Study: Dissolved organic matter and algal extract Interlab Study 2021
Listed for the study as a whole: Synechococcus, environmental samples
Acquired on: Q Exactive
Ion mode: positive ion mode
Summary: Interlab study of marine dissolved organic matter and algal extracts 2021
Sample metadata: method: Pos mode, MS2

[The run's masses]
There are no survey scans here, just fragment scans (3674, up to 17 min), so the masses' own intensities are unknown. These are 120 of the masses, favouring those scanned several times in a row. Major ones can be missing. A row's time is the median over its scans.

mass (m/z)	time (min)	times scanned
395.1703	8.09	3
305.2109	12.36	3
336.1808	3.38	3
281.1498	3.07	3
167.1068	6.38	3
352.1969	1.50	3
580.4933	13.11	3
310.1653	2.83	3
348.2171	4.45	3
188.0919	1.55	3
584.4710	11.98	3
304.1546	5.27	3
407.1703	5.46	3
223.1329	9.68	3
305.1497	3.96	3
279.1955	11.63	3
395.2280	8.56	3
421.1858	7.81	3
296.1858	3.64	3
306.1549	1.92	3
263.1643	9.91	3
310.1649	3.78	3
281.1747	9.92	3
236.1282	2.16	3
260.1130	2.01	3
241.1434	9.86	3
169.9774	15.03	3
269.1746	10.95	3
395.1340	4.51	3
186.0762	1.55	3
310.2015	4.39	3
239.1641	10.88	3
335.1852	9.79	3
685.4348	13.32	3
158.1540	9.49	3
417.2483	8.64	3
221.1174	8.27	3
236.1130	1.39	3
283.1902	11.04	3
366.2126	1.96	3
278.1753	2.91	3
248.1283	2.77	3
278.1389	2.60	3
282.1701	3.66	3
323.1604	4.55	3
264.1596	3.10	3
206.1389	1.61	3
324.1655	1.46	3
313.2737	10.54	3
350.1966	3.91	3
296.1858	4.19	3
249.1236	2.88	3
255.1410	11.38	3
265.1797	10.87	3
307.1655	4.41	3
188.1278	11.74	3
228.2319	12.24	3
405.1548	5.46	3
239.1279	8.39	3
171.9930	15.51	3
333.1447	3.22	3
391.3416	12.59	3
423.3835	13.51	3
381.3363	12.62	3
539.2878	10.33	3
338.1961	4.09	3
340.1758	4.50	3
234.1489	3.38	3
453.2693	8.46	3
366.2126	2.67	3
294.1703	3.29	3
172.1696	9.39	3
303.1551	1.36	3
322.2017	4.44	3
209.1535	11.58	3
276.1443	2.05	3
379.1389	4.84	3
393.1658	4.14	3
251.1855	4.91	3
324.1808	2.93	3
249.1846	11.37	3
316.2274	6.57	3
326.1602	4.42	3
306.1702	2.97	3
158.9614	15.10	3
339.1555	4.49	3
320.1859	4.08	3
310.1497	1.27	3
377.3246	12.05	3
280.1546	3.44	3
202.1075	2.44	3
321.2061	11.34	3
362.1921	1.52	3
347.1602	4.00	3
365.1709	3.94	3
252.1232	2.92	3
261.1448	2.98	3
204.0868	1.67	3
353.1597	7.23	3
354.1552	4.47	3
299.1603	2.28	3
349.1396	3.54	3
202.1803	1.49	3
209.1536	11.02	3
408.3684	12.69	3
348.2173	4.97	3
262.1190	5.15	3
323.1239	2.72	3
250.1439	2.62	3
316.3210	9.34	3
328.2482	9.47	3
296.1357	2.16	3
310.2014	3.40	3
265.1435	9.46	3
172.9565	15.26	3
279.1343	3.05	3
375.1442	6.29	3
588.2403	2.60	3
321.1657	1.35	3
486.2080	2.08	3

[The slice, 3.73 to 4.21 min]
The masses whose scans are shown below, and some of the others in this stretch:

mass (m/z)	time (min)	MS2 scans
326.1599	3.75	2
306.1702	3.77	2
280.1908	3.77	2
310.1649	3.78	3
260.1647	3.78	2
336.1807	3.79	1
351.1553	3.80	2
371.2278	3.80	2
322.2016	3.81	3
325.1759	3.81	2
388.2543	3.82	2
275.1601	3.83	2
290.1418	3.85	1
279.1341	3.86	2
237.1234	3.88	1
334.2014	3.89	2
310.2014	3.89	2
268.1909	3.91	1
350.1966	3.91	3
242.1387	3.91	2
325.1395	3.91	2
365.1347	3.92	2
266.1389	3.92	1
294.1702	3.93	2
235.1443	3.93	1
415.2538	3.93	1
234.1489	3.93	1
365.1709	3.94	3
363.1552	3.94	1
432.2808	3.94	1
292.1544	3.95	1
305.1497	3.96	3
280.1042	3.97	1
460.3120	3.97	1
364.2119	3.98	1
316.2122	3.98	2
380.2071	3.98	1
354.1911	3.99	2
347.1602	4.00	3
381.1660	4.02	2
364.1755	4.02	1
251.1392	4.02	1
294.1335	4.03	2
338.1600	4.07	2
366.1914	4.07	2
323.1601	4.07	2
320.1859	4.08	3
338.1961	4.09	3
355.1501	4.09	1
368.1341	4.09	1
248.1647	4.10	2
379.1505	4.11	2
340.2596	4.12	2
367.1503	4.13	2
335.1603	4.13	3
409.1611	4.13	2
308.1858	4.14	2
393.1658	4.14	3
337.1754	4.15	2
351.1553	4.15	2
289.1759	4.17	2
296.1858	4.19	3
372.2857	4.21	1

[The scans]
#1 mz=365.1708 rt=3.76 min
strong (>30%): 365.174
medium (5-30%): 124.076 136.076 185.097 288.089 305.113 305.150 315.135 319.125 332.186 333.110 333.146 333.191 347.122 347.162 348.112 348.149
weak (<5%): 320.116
Ion formula probably C18H25N2O6+. A better scan would help confirm this. Estimated probability 0.78.
Fragment ions:
- 124.076 = C7H10NO+
- 136.076 = C8H10NO+
- 185.097 = C13H13O+
- 305.113 = C15H17N2O5+ (loss of C3H8O)
- 305.150 = C16H21N2O4+ (loss of C2H4O2)
- 315.135 = C17H19N2O4+
- 333.146 = C17H21N2O5+ (loss of CH4O)
- 347.162 = C18H23N2O5+ (loss of H2O)
- 365.174 = C18H25N2O6+ precursor

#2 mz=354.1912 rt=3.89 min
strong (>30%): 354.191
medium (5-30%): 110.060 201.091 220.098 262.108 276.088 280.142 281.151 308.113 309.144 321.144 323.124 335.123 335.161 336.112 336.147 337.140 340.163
Reads as metal adduct ion. Estimated probability 0.63.

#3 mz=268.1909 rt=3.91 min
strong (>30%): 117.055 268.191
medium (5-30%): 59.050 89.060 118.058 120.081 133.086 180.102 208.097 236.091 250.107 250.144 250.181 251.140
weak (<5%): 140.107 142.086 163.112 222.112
Composition C15H26NO3+; not identified further. Estimated probability 1.00.
Fragment ions:
- 59.050 = C3H7O+
- 117.055 = C5H9O3+
- 120.081 = C8H10N+
- 140.107 = C8H14NO+
- 142.086 = C7H12NO2+
- 163.112 = C11H15O+
- 180.102 = C10H14NO2+ (loss of C5H12O)
- 250.181 = C15H24NO2+ (loss of H2O)
- 268.191 = C15H26NO3+ precursor

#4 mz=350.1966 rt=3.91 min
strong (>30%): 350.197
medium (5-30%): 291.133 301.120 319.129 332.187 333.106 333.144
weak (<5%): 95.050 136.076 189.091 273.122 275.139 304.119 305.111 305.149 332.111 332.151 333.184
Ion formula probably C19H28NO5+. A better scan would help confirm this.

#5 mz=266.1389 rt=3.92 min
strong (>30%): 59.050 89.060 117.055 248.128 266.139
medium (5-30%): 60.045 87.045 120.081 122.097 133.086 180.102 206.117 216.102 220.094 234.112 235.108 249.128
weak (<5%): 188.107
Composition C14H20NO4+; not identified further. Estimated probability 1.00.
Fragment ions:
- 59.050 = C3H7O+
- 60.045 = C2H6NO+
- 87.045 = C4H7O2+
- 117.055 = C5H9O3+
- 120.081 = C8H10N+
- 122.097 = C8H12N+
- 180.102 = C10H14NO2+ (loss of C4H6O2)
- 188.107 = C12H14NO+ (loss of C2H6O3)
- 216.102 = C13H14NO2+
- 234.112 = C13H16NO3+ (loss of CH4O)
- 248.128 = C14H18NO3+ (loss of H2O)
- 266.139 = C14H20NO4+ precursor

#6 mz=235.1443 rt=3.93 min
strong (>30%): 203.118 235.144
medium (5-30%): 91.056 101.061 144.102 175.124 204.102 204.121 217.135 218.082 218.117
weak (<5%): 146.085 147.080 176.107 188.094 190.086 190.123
C13H19N2O2+; most likely C13H18N2O2 as [M+H]+. No structure assigned. Estimated probability 0.72.
Fragment ions:
- 144.102 = C7H14NO2+ (loss of C6H5N)
- 175.124 = C11H15N2+ (loss of C2H4O2)
- 176.107 = C11H14NO+ (loss of C2H5NO)
- 190.123 = C12H16NO+ (loss of CH3NO)
- 203.118 = C12H15N2O+ (loss of CH4O)
- 204.102 = C12H14NO2+ (loss of CH5N)
- 217.135 = C13H17N2O+ (loss of H2O)
- 235.144 = C13H19N2O2+ precursor

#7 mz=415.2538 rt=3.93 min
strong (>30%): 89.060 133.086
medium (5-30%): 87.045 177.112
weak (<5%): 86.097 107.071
[M+H]+ of C18H38O10, probably Nonaethylene glycol, OCCOCCOCCOCCOCCOCCOCCOCCOCCO. Estimated probability 0.89. Class: Organooxygen compounds.
Ranked candidates for C18H38O10 [M+H]+:
- Nonaethylene glycol, OCCOCCOCCOCCOCCOCCOCCOCCOCCO, p=0.89
- other, p=0.11
Fragment ions:
- 87.045 = C4H7O2+
- 89.060 = C4H9O2+
- 177.112 = C8H17O4+

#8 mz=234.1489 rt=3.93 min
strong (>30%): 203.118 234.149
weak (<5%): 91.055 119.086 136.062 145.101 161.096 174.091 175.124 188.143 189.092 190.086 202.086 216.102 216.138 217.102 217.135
Ion formula probably C14H20NO2+. A better scan would help confirm this.

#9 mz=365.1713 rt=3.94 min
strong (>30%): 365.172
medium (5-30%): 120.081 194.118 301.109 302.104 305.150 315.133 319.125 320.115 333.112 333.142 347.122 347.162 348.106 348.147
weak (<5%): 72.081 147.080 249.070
Ion formula probably C18H25N2O6+. Estimated probability 0.57.
Fragment ions:
- 72.081 = C4H10N+
- 120.081 = C8H10N+
- 147.080 = C10H11O+
- 194.118 = C11H16NO2+
- 302.104 = C16H16NO5+
- 305.150 = C16H21N2O4+ (loss of C2H4O2)
- 347.162 = C18H23N2O5+ (loss of H2O)
- 365.172 = C18H25N2O6+ precursor

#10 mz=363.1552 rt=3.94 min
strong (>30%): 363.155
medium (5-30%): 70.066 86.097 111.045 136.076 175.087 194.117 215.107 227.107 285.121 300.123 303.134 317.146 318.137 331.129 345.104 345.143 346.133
Ion formula probably C18H23N2O6+. Estimated probability 0.84.
Fragment ions:
- 70.066 = C4H8N+
- 86.097 = C5H12N+
- 111.045 = C6H7O2+
- 136.076 = C8H10NO+
- 175.087 = C10H11N2O+
- 194.117 = C11H16NO2+
- 215.107 = C14H15O2+
- 227.107 = C15H15O2+
- 285.121 = C13H19NO6+•
- 300.123 = C17H18NO4+ (loss of CH5NO2)
- 303.134 = C16H19N2O4+ (loss of C2H4O2)
- 331.129 = C17H19N2O5+ (loss of CH4O)
- 363.155 = C18H23N2O6+ precursor

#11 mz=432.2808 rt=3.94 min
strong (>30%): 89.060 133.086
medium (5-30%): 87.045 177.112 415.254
Appears at about the same time as scan 7, and the two masses fit one molecule, C18H38O10, as [M+H]+ there and [M+NH4]+ here. [M+NH4]+ of C18H38O10, probably Nonaethylene glycol, OCCOCCOCCOCCOCCOCCOCCOCCOCCO. Estimated probability 0.88.
Ranked candidates for C18H38O10 [M+NH4]+:
- Nonaethylene glycol, OCCOCCOCCOCCOCCOCCOCCOCCOCCO, p=0.88
- other, p=0.12
Fragment ions:
- 87.045 = C4H7O2+
- 89.060 = C4H9O2+
- 177.112 = C8H17O4+
- 415.254 = C18H39O10+ (loss of NH3)

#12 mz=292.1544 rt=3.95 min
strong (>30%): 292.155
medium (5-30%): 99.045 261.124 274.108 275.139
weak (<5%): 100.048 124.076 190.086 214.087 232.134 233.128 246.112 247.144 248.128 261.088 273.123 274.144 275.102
Ion formula probably C16H22NO4+.

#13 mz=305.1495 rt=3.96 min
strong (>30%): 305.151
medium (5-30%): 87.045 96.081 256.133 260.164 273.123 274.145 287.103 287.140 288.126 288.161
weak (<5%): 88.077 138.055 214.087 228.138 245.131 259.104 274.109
C16H21N2O4+; most likely C16H20N2O4 as [M+H]+. No structure assigned. Estimated probability 0.73.
Ranked candidates:
- Tomaymycin, CC=C1CC2C(OC)Nc3cc(O)c(OC)cc3C(=O)N2C1 as [M+H]+, p=0.27
- Lycorine, OC1C=C2CCN3Cc4cc5c(cc4C(C1O)C23)OCO5 as [M+NH4]+, p=0.05
- other, p=0.68
Fragment ions:
- 87.045 = C4H7O2+
- 88.077 = C4H10NO+
- 96.081 = C6H10N+
- 138.055 = C7H8NO2+
- 214.087 = C13H12NO2+ (loss of C3H9NO2)
- 228.138 = C15H18NO+ (loss of CH3NO3)
- 287.140 = C16H19N2O3+ (loss of H2O)
- 305.151 = C16H21N2O4+ precursor

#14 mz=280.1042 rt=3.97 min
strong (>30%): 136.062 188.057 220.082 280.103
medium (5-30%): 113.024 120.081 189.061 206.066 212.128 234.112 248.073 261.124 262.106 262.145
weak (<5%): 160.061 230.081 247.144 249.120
Low-mass fragments fit 136.062 C5H6N5+, 120.081 C8H10N+, 113.024 C5H5O3+. Often a marker: 136.062 (protonated adenine); isomers are possible.

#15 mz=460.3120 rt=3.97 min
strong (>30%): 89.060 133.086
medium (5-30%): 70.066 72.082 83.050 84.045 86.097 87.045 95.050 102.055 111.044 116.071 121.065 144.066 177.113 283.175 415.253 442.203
Ion formula probably C20H46NO10+. Estimated probability 0.88.
Fragment ions:
- 83.050 = C5H7O+
- 87.045 = C4H7O2+
- 89.060 = C4H9O2+
- 95.050 = C6H7O+
- 111.044 = C6H7O2+
- 121.065 = C8H9O+
- 177.113 = C8H17O4+
- 283.175 = C12H27O7+

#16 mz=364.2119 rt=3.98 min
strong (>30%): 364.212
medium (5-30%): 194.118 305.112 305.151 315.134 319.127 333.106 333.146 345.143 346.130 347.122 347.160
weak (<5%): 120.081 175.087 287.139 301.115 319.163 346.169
Ion formula probably C20H30NO5+. A better scan would help confirm this.

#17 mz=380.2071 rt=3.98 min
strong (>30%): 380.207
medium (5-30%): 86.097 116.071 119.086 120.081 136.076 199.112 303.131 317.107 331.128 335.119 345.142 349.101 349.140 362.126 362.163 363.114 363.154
Ion formula probably C20H30NO6+.

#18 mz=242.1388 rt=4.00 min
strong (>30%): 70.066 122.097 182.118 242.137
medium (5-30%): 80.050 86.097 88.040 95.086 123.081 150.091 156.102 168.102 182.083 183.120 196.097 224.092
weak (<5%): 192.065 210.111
Mass differences fit C2H4O2 to 182.118. Low-mass fragments fit 156.102 C8H14NO2+, 122.097 C8H12N+, 95.086 C7H11+, 88.040 C3H6NO2+, 86.097 C5H12N+, 80.050 C5H6N+.

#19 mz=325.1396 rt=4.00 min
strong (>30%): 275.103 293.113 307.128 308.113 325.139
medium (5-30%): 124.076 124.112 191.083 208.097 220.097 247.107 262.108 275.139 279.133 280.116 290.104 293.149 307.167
C15H21N2O6+; most likely C15H20N2O6 as [M+H]+. No structure assigned. Estimated probability 0.83.
Fragment ions:
- 124.076 = C7H10NO+
- 124.112 = C8H14N+
- 191.083 = C10H11N2O2+
- 208.097 = C11H14NO3+
- 220.097 = C12H14NO3+
- 262.108 = C14H16NO4+ (loss of CH5NO2)
- 275.103 = C14H15N2O4+
- 290.104 = C15H16NO5+ (loss of H2O + NH3)
- 293.113 = C14H17N2O5+ (loss of CH4O)
- 308.113 = C15H18NO6+ (loss of NH3)
- 325.139 = C15H21N2O6+ precursor

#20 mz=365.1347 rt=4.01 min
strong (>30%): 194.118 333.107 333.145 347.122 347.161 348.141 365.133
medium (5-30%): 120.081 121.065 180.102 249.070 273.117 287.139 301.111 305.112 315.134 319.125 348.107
Low-mass fragments fit 121.065 C8H9O+, 120.081 C8H10N+. Often a marker: 120.081 (phenylalanine immonium); isomers are possible.

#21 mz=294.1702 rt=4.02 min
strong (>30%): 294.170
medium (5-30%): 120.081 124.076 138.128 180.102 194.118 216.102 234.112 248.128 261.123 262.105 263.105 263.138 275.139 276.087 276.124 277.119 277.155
Ion formula probably C16H24NO4+.

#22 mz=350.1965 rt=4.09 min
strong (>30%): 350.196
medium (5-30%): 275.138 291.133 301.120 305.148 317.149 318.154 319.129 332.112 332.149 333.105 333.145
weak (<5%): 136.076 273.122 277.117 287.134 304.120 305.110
Ion formula probably C19H28NO5+. A better scan would help confirm this.

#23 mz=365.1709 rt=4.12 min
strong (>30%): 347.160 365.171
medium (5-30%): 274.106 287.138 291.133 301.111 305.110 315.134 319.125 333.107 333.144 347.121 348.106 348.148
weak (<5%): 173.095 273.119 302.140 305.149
Composition C18H25N2O6+; not identified further. A better scan would help confirm this. Estimated probability 0.95.
Fragment ions:
- 287.138 = C13H21NO6+•
- 302.140 = C17H20NO4+ (loss of CH5NO2)
- 315.134 = C17H19N2O4+
- 333.144 = C17H21N2O5+ (loss of CH4O)
- 347.160 = C18H23N2O5+ (loss of H2O)
- 365.171 = C18H25N2O6+ precursor

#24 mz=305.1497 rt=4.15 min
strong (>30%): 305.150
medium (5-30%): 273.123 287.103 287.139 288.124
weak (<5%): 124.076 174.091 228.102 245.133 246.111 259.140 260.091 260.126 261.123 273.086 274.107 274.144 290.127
Composition C16H21N2O4+; not identified further. Estimated probability 0.98.
Fragment ions:
- 124.076 = C7H10NO+
- 174.091 = C11H12NO+
- 228.102 = C14H14NO2+ (loss of C2H7NO2)
- 273.123 = C15H17N2O3+ (loss of CH4O)
- 274.107 = C15H16NO4+ (loss of CH5N)
- 288.124 = C16H18NO4+ (loss of NH3)
- 290.127 = C15H18N2O4+•
- 305.150 = C16H21N2O4+ precursor

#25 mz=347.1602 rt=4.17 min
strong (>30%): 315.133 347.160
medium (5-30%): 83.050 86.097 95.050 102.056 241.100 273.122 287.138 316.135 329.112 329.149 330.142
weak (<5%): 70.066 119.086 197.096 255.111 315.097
Ion formula probably C18H23N2O5+.

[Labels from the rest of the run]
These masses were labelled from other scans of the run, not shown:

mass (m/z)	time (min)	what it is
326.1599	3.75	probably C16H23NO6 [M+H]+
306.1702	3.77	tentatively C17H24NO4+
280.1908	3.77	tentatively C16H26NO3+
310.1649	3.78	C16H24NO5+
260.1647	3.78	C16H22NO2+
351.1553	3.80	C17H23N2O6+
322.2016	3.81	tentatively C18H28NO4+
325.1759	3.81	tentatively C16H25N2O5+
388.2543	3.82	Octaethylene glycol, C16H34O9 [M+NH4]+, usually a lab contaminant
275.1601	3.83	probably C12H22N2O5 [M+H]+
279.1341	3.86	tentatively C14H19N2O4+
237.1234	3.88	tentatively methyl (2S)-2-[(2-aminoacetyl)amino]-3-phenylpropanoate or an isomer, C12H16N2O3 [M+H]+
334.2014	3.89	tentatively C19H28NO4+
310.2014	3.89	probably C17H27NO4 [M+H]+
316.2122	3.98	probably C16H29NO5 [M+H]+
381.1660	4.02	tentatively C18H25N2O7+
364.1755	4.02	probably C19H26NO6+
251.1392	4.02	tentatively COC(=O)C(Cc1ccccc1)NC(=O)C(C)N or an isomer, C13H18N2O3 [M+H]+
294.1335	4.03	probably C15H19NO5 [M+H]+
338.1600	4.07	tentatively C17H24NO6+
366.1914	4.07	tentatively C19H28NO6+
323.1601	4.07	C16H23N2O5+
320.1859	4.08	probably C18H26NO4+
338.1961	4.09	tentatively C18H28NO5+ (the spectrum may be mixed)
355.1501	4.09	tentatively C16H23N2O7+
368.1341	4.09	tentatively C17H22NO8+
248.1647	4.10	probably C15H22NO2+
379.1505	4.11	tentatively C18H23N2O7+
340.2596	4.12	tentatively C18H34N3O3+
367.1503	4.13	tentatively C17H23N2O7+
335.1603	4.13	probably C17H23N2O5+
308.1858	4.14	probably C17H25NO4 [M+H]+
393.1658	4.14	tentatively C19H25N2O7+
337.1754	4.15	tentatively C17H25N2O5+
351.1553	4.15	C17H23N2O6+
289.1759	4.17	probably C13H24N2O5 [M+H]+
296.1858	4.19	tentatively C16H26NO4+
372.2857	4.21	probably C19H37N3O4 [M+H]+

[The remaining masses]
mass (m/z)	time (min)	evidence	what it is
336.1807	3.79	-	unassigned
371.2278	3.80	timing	probably [M+H]+ of the molecule that gives 388.2543 (Octaethylene glycol), usually a lab contaminant
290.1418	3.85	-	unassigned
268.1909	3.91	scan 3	C15H26NO3+
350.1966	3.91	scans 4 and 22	tentatively C19H28NO5+
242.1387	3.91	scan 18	unassigned
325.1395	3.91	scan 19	probably C15H20N2O6 [M+H]+
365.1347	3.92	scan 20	unassigned
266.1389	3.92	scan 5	C14H20NO4+
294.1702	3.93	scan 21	tentatively C16H24NO4+
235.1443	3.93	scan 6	probably C13H18N2O2 [M+H]+
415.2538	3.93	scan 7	likely Nonaethylene glycol, C18H38O10 [M+H]+, usually a lab contaminant
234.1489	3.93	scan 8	tentatively C14H20NO2+
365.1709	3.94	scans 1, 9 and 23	tentatively C18H25N2O6+
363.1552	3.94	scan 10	tentatively C18H23N2O6+
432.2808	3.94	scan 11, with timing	probably [M+NH4]+ of the molecule that gives 415.2538 (likely Nonaethylene glycol), usually a lab contaminant
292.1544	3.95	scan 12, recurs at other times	tentatively C16H22NO4+ (perhaps background, or a peak's tail)
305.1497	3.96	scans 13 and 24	probably C16H20N2O4 [M+H]+
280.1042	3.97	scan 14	unassigned
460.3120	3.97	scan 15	tentatively C20H46NO10+
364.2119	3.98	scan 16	tentatively C20H30NO5+
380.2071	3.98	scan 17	tentatively C20H30NO6+
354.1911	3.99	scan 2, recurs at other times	probably a metal adduct ion (perhaps background, or a peak's tail)
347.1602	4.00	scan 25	tentatively C18H23N2O5+
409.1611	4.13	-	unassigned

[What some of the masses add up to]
- At 3.82 min, 2 masses probably come from one molecule, Octaethylene glycol (C16H34O9), usually a lab contaminant: 388.2543 [M+NH4]+ and 371.2278 [M+H]+.
- At 3.93 min, 2 masses probably come from one molecule, likely Nonaethylene glycol (C18H38O10), usually a lab contaminant: 415.2538 [M+H]+ and 432.2808 [M+NH4]+.